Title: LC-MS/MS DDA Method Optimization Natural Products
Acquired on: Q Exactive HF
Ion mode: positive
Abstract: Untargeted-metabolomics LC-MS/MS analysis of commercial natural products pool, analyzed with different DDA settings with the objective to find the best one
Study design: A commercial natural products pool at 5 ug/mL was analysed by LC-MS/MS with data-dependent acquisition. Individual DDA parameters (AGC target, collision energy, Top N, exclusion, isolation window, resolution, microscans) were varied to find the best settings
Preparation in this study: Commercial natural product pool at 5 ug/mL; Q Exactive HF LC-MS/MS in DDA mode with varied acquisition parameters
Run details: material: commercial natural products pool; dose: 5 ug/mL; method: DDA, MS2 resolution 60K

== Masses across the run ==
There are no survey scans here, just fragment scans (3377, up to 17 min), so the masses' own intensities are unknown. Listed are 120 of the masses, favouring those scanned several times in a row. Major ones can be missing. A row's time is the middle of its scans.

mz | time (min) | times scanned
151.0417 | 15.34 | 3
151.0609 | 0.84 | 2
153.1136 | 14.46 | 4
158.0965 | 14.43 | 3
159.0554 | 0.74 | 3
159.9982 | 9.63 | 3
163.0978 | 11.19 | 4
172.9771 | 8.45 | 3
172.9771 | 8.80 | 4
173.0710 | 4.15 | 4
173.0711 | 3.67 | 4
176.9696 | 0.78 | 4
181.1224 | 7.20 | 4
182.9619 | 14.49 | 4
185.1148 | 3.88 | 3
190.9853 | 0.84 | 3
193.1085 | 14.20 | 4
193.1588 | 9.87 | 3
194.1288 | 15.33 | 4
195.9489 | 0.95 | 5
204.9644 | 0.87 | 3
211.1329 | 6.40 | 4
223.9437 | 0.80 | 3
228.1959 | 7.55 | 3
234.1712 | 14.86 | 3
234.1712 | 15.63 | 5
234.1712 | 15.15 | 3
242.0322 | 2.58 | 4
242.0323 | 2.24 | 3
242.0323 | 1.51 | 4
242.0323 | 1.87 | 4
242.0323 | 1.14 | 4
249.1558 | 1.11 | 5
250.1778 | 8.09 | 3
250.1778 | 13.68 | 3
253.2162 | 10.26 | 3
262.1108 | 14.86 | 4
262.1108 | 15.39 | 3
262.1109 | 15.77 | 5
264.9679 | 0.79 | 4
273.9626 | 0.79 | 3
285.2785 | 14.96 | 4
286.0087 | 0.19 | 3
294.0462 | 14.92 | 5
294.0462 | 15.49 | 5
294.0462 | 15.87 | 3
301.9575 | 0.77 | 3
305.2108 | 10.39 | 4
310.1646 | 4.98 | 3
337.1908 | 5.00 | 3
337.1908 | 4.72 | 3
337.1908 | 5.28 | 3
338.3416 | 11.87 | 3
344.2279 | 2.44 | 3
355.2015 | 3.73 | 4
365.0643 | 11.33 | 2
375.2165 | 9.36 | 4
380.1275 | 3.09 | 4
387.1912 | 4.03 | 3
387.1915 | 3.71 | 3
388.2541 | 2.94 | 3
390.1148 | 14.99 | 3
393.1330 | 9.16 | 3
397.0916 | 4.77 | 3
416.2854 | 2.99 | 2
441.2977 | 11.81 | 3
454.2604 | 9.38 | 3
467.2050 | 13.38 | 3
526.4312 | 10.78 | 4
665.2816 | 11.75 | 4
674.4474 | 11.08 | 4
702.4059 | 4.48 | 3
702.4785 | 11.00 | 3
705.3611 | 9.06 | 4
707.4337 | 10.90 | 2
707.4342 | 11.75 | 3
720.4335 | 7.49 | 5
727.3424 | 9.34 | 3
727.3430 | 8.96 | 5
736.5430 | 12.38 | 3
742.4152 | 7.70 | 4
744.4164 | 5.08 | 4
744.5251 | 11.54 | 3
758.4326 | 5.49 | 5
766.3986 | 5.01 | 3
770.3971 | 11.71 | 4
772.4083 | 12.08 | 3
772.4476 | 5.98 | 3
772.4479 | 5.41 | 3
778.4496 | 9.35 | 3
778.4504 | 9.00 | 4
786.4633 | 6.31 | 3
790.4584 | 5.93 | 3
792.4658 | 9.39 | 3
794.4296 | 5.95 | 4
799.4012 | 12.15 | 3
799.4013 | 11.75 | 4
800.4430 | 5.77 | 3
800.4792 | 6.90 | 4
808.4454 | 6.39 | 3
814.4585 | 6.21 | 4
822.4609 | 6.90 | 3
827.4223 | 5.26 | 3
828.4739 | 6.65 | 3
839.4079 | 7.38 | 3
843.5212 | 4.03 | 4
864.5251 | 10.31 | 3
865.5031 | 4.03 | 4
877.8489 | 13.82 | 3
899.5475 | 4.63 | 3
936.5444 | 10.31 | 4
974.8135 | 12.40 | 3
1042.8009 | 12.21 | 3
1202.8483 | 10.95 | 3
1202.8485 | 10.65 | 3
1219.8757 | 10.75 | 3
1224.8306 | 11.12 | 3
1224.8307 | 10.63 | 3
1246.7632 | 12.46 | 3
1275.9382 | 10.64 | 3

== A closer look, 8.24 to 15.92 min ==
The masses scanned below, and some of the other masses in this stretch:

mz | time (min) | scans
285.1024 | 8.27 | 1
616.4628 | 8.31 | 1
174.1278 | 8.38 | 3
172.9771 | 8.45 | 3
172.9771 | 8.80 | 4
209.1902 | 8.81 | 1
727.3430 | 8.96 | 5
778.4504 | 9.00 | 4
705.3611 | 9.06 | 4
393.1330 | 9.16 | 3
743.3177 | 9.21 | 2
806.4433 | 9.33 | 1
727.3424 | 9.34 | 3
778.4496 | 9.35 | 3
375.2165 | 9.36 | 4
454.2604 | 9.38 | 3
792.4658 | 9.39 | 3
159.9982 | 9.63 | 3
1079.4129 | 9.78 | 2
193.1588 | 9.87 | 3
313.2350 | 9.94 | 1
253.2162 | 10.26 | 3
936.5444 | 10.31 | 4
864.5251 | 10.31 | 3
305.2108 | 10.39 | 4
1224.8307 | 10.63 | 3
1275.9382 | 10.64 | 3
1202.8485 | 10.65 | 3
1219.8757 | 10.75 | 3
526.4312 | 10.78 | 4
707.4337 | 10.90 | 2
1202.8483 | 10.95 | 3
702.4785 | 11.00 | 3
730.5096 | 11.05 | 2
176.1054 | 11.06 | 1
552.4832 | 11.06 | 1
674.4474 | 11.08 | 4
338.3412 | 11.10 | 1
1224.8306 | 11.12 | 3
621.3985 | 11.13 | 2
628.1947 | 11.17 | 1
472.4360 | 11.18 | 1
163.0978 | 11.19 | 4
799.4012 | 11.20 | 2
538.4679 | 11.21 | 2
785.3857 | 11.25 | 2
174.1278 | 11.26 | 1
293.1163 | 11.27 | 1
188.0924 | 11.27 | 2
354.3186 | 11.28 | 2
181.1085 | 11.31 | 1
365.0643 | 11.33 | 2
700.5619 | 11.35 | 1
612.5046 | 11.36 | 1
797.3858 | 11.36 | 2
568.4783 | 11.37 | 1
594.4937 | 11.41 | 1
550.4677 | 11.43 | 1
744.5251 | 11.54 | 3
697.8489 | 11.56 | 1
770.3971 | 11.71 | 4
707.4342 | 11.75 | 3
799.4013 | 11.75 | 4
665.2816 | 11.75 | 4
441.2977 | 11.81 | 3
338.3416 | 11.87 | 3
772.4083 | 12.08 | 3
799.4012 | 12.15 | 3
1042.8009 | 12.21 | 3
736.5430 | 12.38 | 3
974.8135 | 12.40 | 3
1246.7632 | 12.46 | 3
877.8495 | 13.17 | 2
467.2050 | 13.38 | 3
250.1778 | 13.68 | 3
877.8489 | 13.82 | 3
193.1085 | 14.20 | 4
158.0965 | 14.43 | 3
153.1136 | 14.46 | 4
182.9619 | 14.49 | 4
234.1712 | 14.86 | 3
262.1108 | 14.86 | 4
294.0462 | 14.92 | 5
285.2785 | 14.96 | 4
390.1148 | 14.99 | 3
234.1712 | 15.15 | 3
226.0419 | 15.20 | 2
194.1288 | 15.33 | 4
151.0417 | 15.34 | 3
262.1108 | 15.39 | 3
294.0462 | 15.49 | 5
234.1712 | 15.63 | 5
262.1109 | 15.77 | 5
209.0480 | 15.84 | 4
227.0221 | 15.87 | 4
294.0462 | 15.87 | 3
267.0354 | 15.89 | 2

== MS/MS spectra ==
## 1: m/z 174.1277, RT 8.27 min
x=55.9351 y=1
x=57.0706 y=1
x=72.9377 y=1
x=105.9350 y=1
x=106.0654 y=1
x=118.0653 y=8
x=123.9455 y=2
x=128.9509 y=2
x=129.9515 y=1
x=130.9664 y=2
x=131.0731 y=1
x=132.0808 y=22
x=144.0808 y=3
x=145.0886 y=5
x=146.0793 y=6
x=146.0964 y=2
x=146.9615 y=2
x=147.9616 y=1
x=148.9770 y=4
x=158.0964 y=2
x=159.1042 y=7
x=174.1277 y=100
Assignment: Likely 2,2,4-Trimethyl-1,2-dihydroquinoline, CC1=CC(C)(C)Nc2ccccc21 (C12H15N, [M+H]+). (p = 0.87). Likely class: Quinolines and derivatives.
Peak assignments: 174.1277 C12H16N+ (precursor); 159.1042 C11H13N+•; 158.0964 C11H12N+ (CH4 lost); 146.0964 C10H12N+ (C2H4 lost); 145.0886 C10H11N+•; 144.0808 C10H10N+ (C2H6 lost); 132.0808 C9H10N+ (C3H6 lost); 118.0653 C8H8N+ (C4H8 lost); 106.0654 C7H8N+ (C5H8 lost); 57.0706 C4H9+ (C8H7N lost)
Chance of each structure for C12H15N [M+H]+: 2,2,4-Trimethyl-1,2-dihydroquinoline, CC1=CC(C)(C)Nc2ccccc21: 87%; other: 13%

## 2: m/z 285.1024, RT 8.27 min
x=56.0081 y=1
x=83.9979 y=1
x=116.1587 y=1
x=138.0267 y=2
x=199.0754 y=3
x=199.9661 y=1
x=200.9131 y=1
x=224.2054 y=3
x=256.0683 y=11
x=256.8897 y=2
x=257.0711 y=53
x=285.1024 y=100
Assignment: Tentative formulas, best first: C19H13N2O+, score 0.13. Mass differences fit C2H4 to 257.0711.

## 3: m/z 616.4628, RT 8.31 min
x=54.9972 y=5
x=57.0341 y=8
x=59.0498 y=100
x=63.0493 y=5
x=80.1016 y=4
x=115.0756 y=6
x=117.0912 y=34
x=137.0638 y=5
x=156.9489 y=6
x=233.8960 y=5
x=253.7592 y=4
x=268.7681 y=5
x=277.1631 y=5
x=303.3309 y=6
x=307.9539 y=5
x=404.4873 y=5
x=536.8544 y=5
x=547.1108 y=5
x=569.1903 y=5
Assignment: [M+NH4]+ of C30H62O11; best candidate, uncertain: PPG (10), CC(O)COC(C)COC(C)COC(C)COC(C)COC(C)COC(C)COC(C)COC(C)COC(C)CO. This scan alone may not settle the call. (p = 0.54).
Peak assignments: 117.0912 C6H13O2+; 115.0756 C6H11O2+; 59.0498 C3H7O+; 57.0341 C3H5O+
Chance of each structure for C30H62O11 [M+NH4]+: PPG (10), CC(O)COC(C)COC(C)COC(C)COC(C)COC(C)COC(C)COC(C)COC(C)COC(C)CO: 54%; CC(O)COC(C)COC(C)COC(C)COC(C)COCC(C)OCC(C)OCC(C)OCC(C)OCC(C)O: 8%; other: 38%

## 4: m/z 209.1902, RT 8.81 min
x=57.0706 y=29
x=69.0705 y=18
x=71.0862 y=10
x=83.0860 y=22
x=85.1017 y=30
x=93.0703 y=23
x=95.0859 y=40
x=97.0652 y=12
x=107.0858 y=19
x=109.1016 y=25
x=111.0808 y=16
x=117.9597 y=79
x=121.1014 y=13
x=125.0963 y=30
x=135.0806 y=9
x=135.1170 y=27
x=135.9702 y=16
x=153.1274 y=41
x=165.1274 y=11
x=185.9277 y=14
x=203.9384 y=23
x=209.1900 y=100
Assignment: Composition C14H25O+; not identified further. (p = 1.00).
Peak assignments: 209.1900 C14H25O+ (precursor); 165.1274 C11H17O+ (C3H8 lost); 153.1274 C10H17O+ (C4H8 lost); 135.1170 C10H15+ (C4H10O lost); 125.0963 C8H13O+ (C6H12 lost); 121.1014 C9H13+ (C5H12O lost); 111.0808 C7H11O+ (C7H14 lost); 109.1016 C8H13+ (C6H12O lost); 107.0858 C8H11+ (C6H14O lost); 97.0652 C6H9O+ (C8H16 lost); 95.0859 C7H11+ (C7H14O lost); 93.0703 C7H9+ (C7H16O lost); 85.1017 C6H13+ (C8H12O lost); 83.0860 C6H11+ (C8H14O lost); 71.0862 C5H11+ (C9H14O lost); 69.0705 C5H9+ (C9H16O lost); 57.0706 C4H9+ (C10H16O lost)

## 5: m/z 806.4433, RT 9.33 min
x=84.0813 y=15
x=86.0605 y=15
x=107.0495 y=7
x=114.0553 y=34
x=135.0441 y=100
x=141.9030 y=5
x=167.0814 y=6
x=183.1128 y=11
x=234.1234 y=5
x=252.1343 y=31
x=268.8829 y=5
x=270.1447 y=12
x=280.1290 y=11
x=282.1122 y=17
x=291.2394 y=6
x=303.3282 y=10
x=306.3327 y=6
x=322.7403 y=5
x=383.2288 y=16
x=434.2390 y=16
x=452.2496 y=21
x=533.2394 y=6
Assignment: Fragments with one fitting formula: 167.0814 C8H11N2O2+, 114.0553 C5H8NO2+, 107.0495 C7H7O+, 86.0605 C4H8NO+, 84.0813 C5H10N+.

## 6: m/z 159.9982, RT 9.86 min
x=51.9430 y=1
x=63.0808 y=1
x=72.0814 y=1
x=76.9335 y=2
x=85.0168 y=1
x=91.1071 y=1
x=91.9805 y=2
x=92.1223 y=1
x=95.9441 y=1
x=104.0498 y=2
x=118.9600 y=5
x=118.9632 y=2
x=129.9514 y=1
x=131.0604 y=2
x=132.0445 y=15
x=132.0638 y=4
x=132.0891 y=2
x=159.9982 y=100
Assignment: Not annotated.

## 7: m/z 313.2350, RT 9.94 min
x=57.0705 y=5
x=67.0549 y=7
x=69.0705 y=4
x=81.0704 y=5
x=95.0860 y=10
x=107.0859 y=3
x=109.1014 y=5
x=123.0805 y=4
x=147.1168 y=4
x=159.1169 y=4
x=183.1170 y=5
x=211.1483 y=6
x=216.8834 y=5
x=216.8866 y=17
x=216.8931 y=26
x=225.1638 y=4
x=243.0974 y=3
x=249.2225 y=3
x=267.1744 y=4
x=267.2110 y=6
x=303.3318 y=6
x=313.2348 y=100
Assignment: Fragments with one fitting formula: 109.1014 C8H13+, 107.0859 C8H11+, 95.0860 C7H11+, 81.0704 C6H9+.

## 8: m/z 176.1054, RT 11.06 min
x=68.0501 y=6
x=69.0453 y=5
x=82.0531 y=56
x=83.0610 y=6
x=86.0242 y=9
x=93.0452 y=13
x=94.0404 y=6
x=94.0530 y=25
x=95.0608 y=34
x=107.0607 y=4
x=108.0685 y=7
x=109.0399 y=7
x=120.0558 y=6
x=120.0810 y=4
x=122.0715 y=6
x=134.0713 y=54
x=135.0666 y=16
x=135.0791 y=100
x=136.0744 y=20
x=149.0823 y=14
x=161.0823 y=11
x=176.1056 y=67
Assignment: Fragments with one fitting formula: 161.0823 C8H9N4+, 149.0823 C7H9N4+, 135.0666 C6H7N4+, 134.0713 C7H8N3+, 122.0715 C6H8N3+, 120.0558 C6H6N3+, 86.0242 C3H4NO2+, 83.0610 C4H7N2+.

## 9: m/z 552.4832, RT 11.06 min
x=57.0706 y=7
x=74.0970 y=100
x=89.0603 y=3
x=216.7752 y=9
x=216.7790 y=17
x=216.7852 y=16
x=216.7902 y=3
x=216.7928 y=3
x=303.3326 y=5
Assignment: Best ion formula, uncertain: C30H66NO7+. This spectrum alone may not be enough to confirm it. (p = 0.71).
Peak assignments: 57.0706 C4H9+

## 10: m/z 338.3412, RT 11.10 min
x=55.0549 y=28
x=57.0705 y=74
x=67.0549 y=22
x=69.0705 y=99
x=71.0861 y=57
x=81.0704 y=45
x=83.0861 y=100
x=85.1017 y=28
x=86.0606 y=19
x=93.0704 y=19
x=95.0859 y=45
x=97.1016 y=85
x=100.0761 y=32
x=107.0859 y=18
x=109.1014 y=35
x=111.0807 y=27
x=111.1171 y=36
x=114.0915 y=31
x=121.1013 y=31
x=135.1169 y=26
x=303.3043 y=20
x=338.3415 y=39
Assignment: C22H44NO+; most likely C22H43NO as [M+H]+. No structure assigned. (p = 0.93).
Peak assignments: 338.3415 C22H44NO+ (precursor); 303.3043 C22H39+ (H2O + NH3 lost); 135.1169 C10H15+; 121.1013 C9H13+; 114.0915 C6H12NO+; 111.1171 C8H15+; 111.0807 C7H11O+; 109.1014 C8H13+; 107.0859 C8H11+; 100.0761 C5H10NO+; 97.1016 C7H13+; 95.0859 C7H11+; 93.0704 C7H9+; 86.0606 C4H8NO+; 85.1017 C6H13+; 83.0861 C6H11+; 81.0704 C6H9+; 71.0861 C5H11+; 69.0705 C5H9+; 67.0549 C5H7+; 57.0705 C4H9+; 55.0549 C4H7+

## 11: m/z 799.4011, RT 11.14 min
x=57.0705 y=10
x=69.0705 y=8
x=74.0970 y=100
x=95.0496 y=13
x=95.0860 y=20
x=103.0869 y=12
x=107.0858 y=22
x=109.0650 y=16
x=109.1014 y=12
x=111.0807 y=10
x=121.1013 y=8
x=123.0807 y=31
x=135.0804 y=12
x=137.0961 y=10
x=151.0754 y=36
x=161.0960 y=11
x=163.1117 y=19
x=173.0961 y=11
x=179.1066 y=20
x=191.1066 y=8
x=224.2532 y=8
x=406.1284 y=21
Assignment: Best ion formula, uncertain: C42H59N2O13+. (p = 0.61).
Peak assignments: 406.1284 C23H20NO6+; 191.1066 C12H15O2+; 179.1066 C11H15O2+; 173.0961 C12H13O+; 163.1117 C11H15O+; 161.0960 C11H13O+; 151.0754 C9H11O2+; 137.0961 C9H13O+; 135.0804 C9H11O+; 123.0807 C8H11O+; 121.1013 C9H13+; 111.0807 C7H11O+; 109.1014 C8H13+; 109.0650 C7H9O+; 107.0858 C8H11+; 103.0869 C4H11N2O+; 95.0860 C7H11+; 95.0496 C6H7O+; 74.0970 C4H12N+; 69.0705 C5H9+; 57.0705 C4H9+

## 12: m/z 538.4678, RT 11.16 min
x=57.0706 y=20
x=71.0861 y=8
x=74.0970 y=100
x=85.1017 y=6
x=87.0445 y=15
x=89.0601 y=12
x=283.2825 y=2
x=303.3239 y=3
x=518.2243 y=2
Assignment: Best ion formula, uncertain: C29H64NO7+. (p = 0.80).
Peak assignments: 87.0445 C4H7O2+; 85.1017 C6H13+; 71.0861 C5H11+; 57.0706 C4H9+

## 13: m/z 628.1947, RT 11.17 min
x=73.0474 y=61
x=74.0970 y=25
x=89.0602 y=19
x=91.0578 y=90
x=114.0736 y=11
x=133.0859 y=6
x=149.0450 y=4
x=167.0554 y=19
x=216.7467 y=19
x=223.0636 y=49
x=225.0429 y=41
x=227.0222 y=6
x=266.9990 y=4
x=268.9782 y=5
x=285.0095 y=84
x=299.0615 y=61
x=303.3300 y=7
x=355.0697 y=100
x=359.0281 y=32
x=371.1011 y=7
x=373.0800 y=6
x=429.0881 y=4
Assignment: Reads as siloxane background ion. (p = 0.95)

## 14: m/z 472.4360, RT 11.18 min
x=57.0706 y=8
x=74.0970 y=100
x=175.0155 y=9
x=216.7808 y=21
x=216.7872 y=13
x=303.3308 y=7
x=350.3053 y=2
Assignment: Best ion formula, uncertain: C28H58NO4+. This scan alone may not settle the call. (p = 0.87).
Peak assignments: 74.0970 C4H12N+; 57.0706 C4H9+

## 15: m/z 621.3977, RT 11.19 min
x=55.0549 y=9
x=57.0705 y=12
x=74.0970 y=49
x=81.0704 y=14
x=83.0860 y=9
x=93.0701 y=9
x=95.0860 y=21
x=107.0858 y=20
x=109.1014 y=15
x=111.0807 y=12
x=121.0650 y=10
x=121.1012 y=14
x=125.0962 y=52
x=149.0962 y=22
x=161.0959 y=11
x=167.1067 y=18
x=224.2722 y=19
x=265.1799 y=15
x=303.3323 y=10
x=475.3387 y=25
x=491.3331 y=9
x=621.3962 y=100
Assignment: Fragments with one fitting formula: 161.0959 C11H13O+, 149.0962 C10H13O+, 125.0962 C8H13O+, 121.1012 C9H13+, 121.0650 C8H9O+, 111.0807 C7H11O+, 109.1014 C8H13+, 107.0858 C8H11+, 95.0860 C7H11+, 93.0701 C7H9+, 83.0860 C6H11+, 81.0704 C6H9+, 74.0970 C4H12N+.

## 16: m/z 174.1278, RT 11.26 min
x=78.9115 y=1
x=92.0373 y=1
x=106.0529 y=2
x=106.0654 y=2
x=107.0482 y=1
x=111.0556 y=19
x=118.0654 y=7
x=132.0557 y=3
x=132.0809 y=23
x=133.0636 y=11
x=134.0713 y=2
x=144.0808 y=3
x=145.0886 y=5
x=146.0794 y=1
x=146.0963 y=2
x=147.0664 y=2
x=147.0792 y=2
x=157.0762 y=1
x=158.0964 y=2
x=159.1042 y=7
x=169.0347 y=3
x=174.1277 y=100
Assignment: Likely 2,2,4-Trimethyl-1,2-dihydroquinoline, CC1=CC(C)(C)Nc2ccccc21 (C12H15N, [M+H]+). (p = 0.82). Likely class: Quinolines and derivatives.
Peak assignments: 174.1277 C12H16N+ (precursor); 159.1042 C11H13N+•; 158.0964 C11H12N+ (CH4 lost); 146.0963 C10H12N+ (C2H4 lost); 145.0886 C10H11N+•; 144.0808 C10H10N+ (C2H6 lost); 132.0809 C9H10N+ (C3H6 lost); 118.0654 C8H8N+ (C4H8 lost); 106.0654 C7H8N+ (C5H8 lost)
Chance of each structure for C12H15N [M+H]+: 2,2,4-Trimethyl-1,2-dihydroquinoline, CC1=CC(C)(C)Nc2ccccc21: 82%; other: 18%

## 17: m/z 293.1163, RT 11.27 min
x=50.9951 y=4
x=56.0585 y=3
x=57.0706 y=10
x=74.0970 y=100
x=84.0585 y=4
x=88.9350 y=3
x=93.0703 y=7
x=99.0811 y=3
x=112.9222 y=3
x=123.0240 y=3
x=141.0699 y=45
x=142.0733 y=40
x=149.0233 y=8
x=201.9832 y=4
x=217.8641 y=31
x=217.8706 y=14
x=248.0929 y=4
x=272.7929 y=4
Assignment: Fragments with one fitting formula: 141.0699 C11H9+, 93.0703 C7H9+.

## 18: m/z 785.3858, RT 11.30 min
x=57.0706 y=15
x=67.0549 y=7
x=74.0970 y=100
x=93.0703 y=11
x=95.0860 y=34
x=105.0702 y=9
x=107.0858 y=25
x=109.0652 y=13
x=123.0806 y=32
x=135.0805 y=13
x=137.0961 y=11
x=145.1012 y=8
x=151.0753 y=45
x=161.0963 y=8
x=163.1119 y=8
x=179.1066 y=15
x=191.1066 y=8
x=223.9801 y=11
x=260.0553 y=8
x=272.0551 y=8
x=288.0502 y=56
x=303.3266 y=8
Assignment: Best ion formula, uncertain: C41H57N2O13+. (p = 0.71).
Peak assignments: 288.0502 C14H10NO6+; 272.0551 C14H10NO5+; 260.0553 C13H10NO5+; 191.1066 C12H15O2+; 179.1066 C11H15O2+; 163.1119 C11H15O+; 161.0963 C11H13O+; 151.0753 C9H11O2+; 145.1012 C11H13+; 137.0961 C9H13O+; 135.0805 C9H11O+; 123.0806 C8H11O+; 109.0652 C7H9O+; 107.0858 C8H11+; 105.0702 C8H9+; 95.0860 C7H11+; 93.0703 C7H9+; 74.0970 C4H12N+; 67.0549 C5H7+; 57.0706 C4H9+

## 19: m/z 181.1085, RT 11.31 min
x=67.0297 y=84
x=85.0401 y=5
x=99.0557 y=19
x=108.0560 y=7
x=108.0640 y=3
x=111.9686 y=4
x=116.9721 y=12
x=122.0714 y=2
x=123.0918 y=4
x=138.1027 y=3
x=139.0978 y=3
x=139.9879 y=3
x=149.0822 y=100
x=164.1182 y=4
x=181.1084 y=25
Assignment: Best ion formula, uncertain: C8H13N4O+. (p = 0.81).
Peak assignments: 181.1084 C8H13N4O+ (precursor); 149.0822 C7H9N4+ (CH4O lost); 108.0560 C5H6N3+ (C3H7NO lost); 99.0557 C4H7N2O+ (C4H6N2 lost); 85.0401 C3H5N2O+ (C5H8N2 lost); 67.0297 C3H3N2+ (C5H10N2O lost)

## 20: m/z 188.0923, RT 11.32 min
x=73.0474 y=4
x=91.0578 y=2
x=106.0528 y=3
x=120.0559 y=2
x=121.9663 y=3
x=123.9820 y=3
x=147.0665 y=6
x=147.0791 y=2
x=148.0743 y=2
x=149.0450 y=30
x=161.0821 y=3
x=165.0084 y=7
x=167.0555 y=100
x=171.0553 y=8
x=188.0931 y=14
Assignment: Reads as siloxane background ion. (p = 0.95)

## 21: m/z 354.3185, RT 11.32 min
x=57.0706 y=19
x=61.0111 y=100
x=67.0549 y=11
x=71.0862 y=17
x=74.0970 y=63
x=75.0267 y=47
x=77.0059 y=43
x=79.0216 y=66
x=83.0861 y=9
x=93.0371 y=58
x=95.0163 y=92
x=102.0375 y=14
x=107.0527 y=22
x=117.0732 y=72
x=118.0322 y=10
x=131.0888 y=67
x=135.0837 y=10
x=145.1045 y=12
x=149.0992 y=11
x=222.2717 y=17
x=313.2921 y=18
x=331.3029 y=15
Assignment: Fragments with one fitting formula: 83.0861 C6H11+.

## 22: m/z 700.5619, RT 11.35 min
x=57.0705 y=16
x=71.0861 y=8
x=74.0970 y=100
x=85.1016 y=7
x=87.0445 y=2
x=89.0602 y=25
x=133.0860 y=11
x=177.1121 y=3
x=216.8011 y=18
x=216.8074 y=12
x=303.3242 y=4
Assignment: Fragments with one fitting formula: 133.0860 C6H13O3+, 89.0602 C4H9O2+, 85.1016 C6H13+.

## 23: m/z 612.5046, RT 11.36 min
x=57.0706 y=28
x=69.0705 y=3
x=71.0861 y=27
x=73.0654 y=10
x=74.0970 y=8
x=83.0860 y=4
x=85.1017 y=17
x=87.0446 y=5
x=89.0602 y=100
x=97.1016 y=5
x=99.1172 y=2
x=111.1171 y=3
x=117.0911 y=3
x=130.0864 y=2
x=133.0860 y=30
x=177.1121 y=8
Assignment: Tentatively CCCCCCCCCCCCOCCOCCOCCOCCOCCOCCOCCOCCOCCCC or a related isomer (C32H66O9, [M+NH4]+). (p = 0.65). Likely class: Organooxygen compounds.
Peak assignments: 97.1016 C7H13+; 87.0446 C4H7O2+; 85.1017 C6H13+; 73.0654 C4H9O+; 71.0861 C5H11+; 57.0706 C4H9+

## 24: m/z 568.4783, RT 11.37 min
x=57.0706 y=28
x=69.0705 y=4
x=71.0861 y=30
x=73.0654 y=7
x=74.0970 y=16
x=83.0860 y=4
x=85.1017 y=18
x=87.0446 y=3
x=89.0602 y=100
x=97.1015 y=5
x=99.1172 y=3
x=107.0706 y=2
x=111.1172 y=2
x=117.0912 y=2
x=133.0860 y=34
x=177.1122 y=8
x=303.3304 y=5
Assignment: Tentatively CCCCCCCCCCCCCCCCOCCOCCOCCOCCOCCOCCOCCO or a related isomer (C30H62O8, [M+NH4]+). (p = 0.66). Likely class: Organooxygen compounds.
Peak assignments: 97.1015 C7H13+; 85.1017 C6H13+; 73.0654 C4H9O+; 71.0861 C5H11+; 69.0705 C5H9+; 57.0706 C4H9+

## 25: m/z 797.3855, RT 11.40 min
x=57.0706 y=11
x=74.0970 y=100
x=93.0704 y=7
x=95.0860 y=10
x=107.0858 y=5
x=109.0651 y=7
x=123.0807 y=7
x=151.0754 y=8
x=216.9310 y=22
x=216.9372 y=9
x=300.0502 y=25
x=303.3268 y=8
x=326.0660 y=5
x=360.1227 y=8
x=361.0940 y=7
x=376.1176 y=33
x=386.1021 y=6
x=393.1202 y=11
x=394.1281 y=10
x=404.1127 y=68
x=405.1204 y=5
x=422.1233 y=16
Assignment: Best ion formula, uncertain: C42H57N2O13+. This scan alone may not settle the call. (p = 0.76).
Peak assignments: 422.1233 C23H20NO7+; 404.1127 C23H18NO6+; 394.1281 C22H20NO6+; 393.1202 C22H19NO6+•; 386.1021 C23H16NO5+; 376.1176 C22H18NO5+; 360.1227 C22H18NO4+; 326.0660 C17H12NO6+; 300.0502 C15H10NO6+; 151.0754 C9H11O2+; 123.0807 C8H11O+; 109.0651 C7H9O+; 107.0858 C8H11+; 95.0860 C7H11+; 93.0704 C7H9+; 74.0970 C4H12N+; 57.0706 C4H9+

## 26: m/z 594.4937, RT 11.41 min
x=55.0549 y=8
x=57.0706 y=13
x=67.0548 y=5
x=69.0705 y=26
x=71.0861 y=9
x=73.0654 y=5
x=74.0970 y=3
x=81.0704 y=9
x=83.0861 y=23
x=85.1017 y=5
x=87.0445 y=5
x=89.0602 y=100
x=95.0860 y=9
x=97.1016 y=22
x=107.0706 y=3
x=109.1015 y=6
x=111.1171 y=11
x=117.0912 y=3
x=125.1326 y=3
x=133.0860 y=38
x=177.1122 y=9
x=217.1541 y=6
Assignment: Tentatively CCCCCCCCC=CCCCCCCCCOCCOCCOCCOCCOCCOCCOCCO or a related isomer (C32H64O8, [M+NH4]+). (p = 0.61).
Peak assignments: 111.1171 C8H15+; 109.1015 C8H13+; 97.1016 C7H13+; 95.0860 C7H11+; 87.0445 C4H7O2+; 85.1017 C6H13+; 83.0861 C6H11+; 81.0704 C6H9+; 73.0654 C4H9O+; 71.0861 C5H11+; 69.0705 C5H9+; 67.0548 C5H7+; 57.0706 C4H9+; 55.0549 C4H7+

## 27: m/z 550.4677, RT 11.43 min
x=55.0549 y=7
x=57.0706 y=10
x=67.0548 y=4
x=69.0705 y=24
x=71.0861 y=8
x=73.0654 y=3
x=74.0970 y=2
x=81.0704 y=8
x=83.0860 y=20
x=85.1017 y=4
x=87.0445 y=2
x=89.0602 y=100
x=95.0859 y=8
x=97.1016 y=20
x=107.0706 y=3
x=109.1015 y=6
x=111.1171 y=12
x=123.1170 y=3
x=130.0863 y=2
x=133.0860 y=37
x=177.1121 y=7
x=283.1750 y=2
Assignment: Tentatively CCCCCCCCC=CCCCCCCCCOCCOCCOCCOCCOCCOCCO or a related isomer (C30H60O7, [M+NH4]+). (p = 0.63). Likely class: Organooxygen compounds.
Peak assignments: 111.1171 C8H15+; 109.1015 C8H13+; 97.1016 C7H13+; 95.0859 C7H11+; 85.1017 C6H13+; 83.0860 C6H11+; 81.0704 C6H9+; 71.0861 C5H11+; 69.0705 C5H9+; 57.0706 C4H9+; 55.0549 C4H7+

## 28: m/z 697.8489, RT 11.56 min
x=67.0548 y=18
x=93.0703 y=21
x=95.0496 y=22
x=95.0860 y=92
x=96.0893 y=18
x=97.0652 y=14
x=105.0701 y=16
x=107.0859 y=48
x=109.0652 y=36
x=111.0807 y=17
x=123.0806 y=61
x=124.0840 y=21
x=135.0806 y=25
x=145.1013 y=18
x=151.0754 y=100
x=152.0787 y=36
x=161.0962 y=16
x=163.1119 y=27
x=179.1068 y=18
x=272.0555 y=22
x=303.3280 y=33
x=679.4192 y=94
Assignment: Fragments with one fitting formula: 163.1119 C11H15O+, 151.0754 C9H11O2+, 145.1013 C11H13+, 135.0806 C9H11O+, 123.0806 C8H11O+, 111.0807 C7H11O+, 109.0652 C7H9O+, 107.0859 C8H11+, 105.0701 C8H9+, 97.0652 C6H9O+, 95.0860 C7H11+, 95.0496 C6H7O+, 93.0703 C7H9+.

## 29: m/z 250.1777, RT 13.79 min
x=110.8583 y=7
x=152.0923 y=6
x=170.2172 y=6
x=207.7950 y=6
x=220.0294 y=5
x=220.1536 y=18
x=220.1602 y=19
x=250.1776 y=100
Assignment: Best ion formula, uncertain: C13H25NNaO2+. Another ion of the same compound would help confirm this.

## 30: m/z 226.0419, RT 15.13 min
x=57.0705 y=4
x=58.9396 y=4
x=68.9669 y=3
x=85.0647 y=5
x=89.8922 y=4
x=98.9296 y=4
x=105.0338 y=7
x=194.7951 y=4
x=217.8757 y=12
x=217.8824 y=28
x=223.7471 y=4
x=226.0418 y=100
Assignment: Reads as inorganic or metal-containing ion. (p = 0.65)

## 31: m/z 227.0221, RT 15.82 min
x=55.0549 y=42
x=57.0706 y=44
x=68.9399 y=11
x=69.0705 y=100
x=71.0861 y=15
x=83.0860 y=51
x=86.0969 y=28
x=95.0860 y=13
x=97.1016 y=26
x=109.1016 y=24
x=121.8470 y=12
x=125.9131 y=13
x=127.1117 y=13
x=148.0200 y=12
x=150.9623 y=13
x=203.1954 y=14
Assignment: Reads as siloxane background ion. This scan alone may not settle the call. (p = 0.93)

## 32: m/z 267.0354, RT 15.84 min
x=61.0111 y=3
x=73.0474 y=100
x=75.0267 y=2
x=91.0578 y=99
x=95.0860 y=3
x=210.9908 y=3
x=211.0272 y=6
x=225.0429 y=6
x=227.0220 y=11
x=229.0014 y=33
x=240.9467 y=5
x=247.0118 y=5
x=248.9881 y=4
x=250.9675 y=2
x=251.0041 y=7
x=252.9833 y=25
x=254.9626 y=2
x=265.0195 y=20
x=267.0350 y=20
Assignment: Reads as metal adduct ion. This scan alone may not settle the call. (p = 0.95)

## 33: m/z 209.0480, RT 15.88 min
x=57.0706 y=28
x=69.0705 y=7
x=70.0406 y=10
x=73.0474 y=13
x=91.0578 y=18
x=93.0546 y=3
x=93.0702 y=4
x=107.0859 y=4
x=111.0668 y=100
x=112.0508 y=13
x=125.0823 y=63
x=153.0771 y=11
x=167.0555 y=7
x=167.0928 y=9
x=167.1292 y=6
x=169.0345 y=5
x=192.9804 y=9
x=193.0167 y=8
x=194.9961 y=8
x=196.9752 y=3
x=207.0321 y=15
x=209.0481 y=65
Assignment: Reads as metal adduct ion. This scan alone may not settle the call. (p = 0.95)

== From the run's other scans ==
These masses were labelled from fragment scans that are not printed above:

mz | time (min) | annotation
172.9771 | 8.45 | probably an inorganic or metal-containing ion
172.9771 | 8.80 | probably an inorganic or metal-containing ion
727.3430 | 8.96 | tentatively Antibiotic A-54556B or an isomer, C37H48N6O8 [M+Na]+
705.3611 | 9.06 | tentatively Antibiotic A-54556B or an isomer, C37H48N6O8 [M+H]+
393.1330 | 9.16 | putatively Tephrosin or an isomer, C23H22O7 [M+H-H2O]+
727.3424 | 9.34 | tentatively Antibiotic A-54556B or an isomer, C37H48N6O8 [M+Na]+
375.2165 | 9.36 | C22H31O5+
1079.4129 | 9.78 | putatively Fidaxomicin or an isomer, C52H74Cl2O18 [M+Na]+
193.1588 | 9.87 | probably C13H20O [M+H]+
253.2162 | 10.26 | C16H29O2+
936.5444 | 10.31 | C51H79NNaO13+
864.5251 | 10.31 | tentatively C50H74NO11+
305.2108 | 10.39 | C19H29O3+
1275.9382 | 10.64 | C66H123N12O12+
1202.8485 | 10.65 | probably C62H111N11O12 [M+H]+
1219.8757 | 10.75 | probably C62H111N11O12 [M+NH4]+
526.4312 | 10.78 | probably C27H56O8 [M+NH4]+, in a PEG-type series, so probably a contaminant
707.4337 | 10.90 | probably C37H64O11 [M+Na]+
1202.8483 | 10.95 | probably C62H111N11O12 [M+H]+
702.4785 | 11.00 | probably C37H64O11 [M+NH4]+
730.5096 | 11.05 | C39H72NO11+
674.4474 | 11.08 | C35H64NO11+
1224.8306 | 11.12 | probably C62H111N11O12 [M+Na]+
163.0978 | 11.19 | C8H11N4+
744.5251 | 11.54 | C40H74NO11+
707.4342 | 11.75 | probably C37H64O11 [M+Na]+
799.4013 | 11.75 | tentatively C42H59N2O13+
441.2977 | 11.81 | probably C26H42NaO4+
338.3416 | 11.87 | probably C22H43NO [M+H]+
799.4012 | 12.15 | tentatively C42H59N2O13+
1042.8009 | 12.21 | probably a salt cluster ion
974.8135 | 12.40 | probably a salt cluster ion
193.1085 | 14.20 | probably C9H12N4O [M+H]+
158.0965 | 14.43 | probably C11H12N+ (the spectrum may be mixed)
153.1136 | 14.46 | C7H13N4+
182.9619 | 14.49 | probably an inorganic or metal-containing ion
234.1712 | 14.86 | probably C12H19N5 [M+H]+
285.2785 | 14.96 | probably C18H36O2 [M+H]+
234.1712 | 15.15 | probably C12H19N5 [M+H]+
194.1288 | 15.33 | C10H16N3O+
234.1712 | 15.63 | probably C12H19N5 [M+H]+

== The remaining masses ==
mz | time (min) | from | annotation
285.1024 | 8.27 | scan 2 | unknown
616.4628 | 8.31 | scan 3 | tentatively PPG (10), C30H62O11 [M+NH4]+, usually a lab contaminant
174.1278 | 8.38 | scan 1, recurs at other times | likely 2,2,4-Trimethyl-1,2-dihydroquinoline, C12H15N [M+H]+, usually a lab contaminant (perhaps background, or a peak's tail)
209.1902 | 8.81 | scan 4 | C14H25O+
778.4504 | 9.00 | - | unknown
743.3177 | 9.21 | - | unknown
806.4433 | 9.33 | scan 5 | unknown
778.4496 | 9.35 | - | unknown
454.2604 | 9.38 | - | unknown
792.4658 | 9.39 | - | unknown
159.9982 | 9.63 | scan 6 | unknown
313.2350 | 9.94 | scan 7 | unknown
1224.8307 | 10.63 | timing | probably [M+Na]+ of the molecule that gives 1202.8485 (C62H111N11O12)
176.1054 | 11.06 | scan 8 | unknown
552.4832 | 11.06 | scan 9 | tentatively C30H66NO7+
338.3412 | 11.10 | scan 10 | probably C22H43NO [M+H]+
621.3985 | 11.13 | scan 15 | unknown
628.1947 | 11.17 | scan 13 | probably a siloxane background ion
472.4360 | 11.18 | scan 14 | tentatively C28H58NO4+
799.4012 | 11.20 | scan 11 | tentatively C42H59N2O13+
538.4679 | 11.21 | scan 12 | tentatively C29H64NO7+
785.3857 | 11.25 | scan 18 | tentatively C41H57N2O13+
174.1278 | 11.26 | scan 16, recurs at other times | likely 2,2,4-Trimethyl-1,2-dihydroquinoline, C12H15N [M+H]+, usually a lab contaminant (perhaps background, or a peak's tail)
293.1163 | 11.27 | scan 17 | unknown
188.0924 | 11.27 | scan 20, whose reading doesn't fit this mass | unknown
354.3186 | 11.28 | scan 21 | unknown
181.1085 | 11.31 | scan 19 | tentatively C8H13N4O+
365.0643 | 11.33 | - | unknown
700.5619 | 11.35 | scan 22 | unknown
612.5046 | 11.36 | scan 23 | tentatively CCCCCCCCCCCCOCCOCCOCCOCCOCCOCCOCCOCCOCCCC or an isomer, C32H66O9 [M+NH4]+, usually a lab contaminant
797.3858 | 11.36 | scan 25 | tentatively C42H57N2O13+
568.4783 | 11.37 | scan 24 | tentatively CCCCCCCCCCCCCCCCOCCOCCOCCOCCOCCOCCOCCO or an isomer, C30H62O8 [M+NH4]+, usually a lab contaminant
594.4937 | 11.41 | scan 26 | tentatively CCCCCCCCC=CCCCCCCCCOCCOCCOCCOCCOCCOCCOCCO or an isomer, C32H64O8 [M+NH4]+, usually a lab contaminant
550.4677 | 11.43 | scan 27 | tentatively CCCCCCCCC=CCCCCCCCCOCCOCCOCCOCCOCCOCCO or an isomer, C30H60O7 [M+NH4]+, usually a lab contaminant
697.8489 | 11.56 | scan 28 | unknown
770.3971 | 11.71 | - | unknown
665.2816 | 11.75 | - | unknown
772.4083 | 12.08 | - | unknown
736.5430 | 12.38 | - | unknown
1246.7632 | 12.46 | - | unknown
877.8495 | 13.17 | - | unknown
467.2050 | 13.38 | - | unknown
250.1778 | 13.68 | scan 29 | tentatively C13H25NNaO2+
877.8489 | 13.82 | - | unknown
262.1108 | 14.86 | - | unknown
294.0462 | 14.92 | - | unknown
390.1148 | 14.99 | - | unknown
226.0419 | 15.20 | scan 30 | probably an inorganic or metal-containing ion
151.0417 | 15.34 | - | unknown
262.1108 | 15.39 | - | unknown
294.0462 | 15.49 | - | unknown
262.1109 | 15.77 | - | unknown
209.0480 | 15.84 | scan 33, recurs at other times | probably a metal adduct ion (perhaps background, or a peak's tail)
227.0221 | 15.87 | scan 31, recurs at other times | probably a siloxane background ion (perhaps background, or a peak's tail)
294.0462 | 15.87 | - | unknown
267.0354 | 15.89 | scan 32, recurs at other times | probably a metal adduct ion (perhaps background, or a peak's tail)

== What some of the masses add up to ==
- At 10.65 min, 2 masses probably come from one molecule, C62H111N11O12: 1202.8485 [M+H]+ and 1224.8307 [M+Na]+.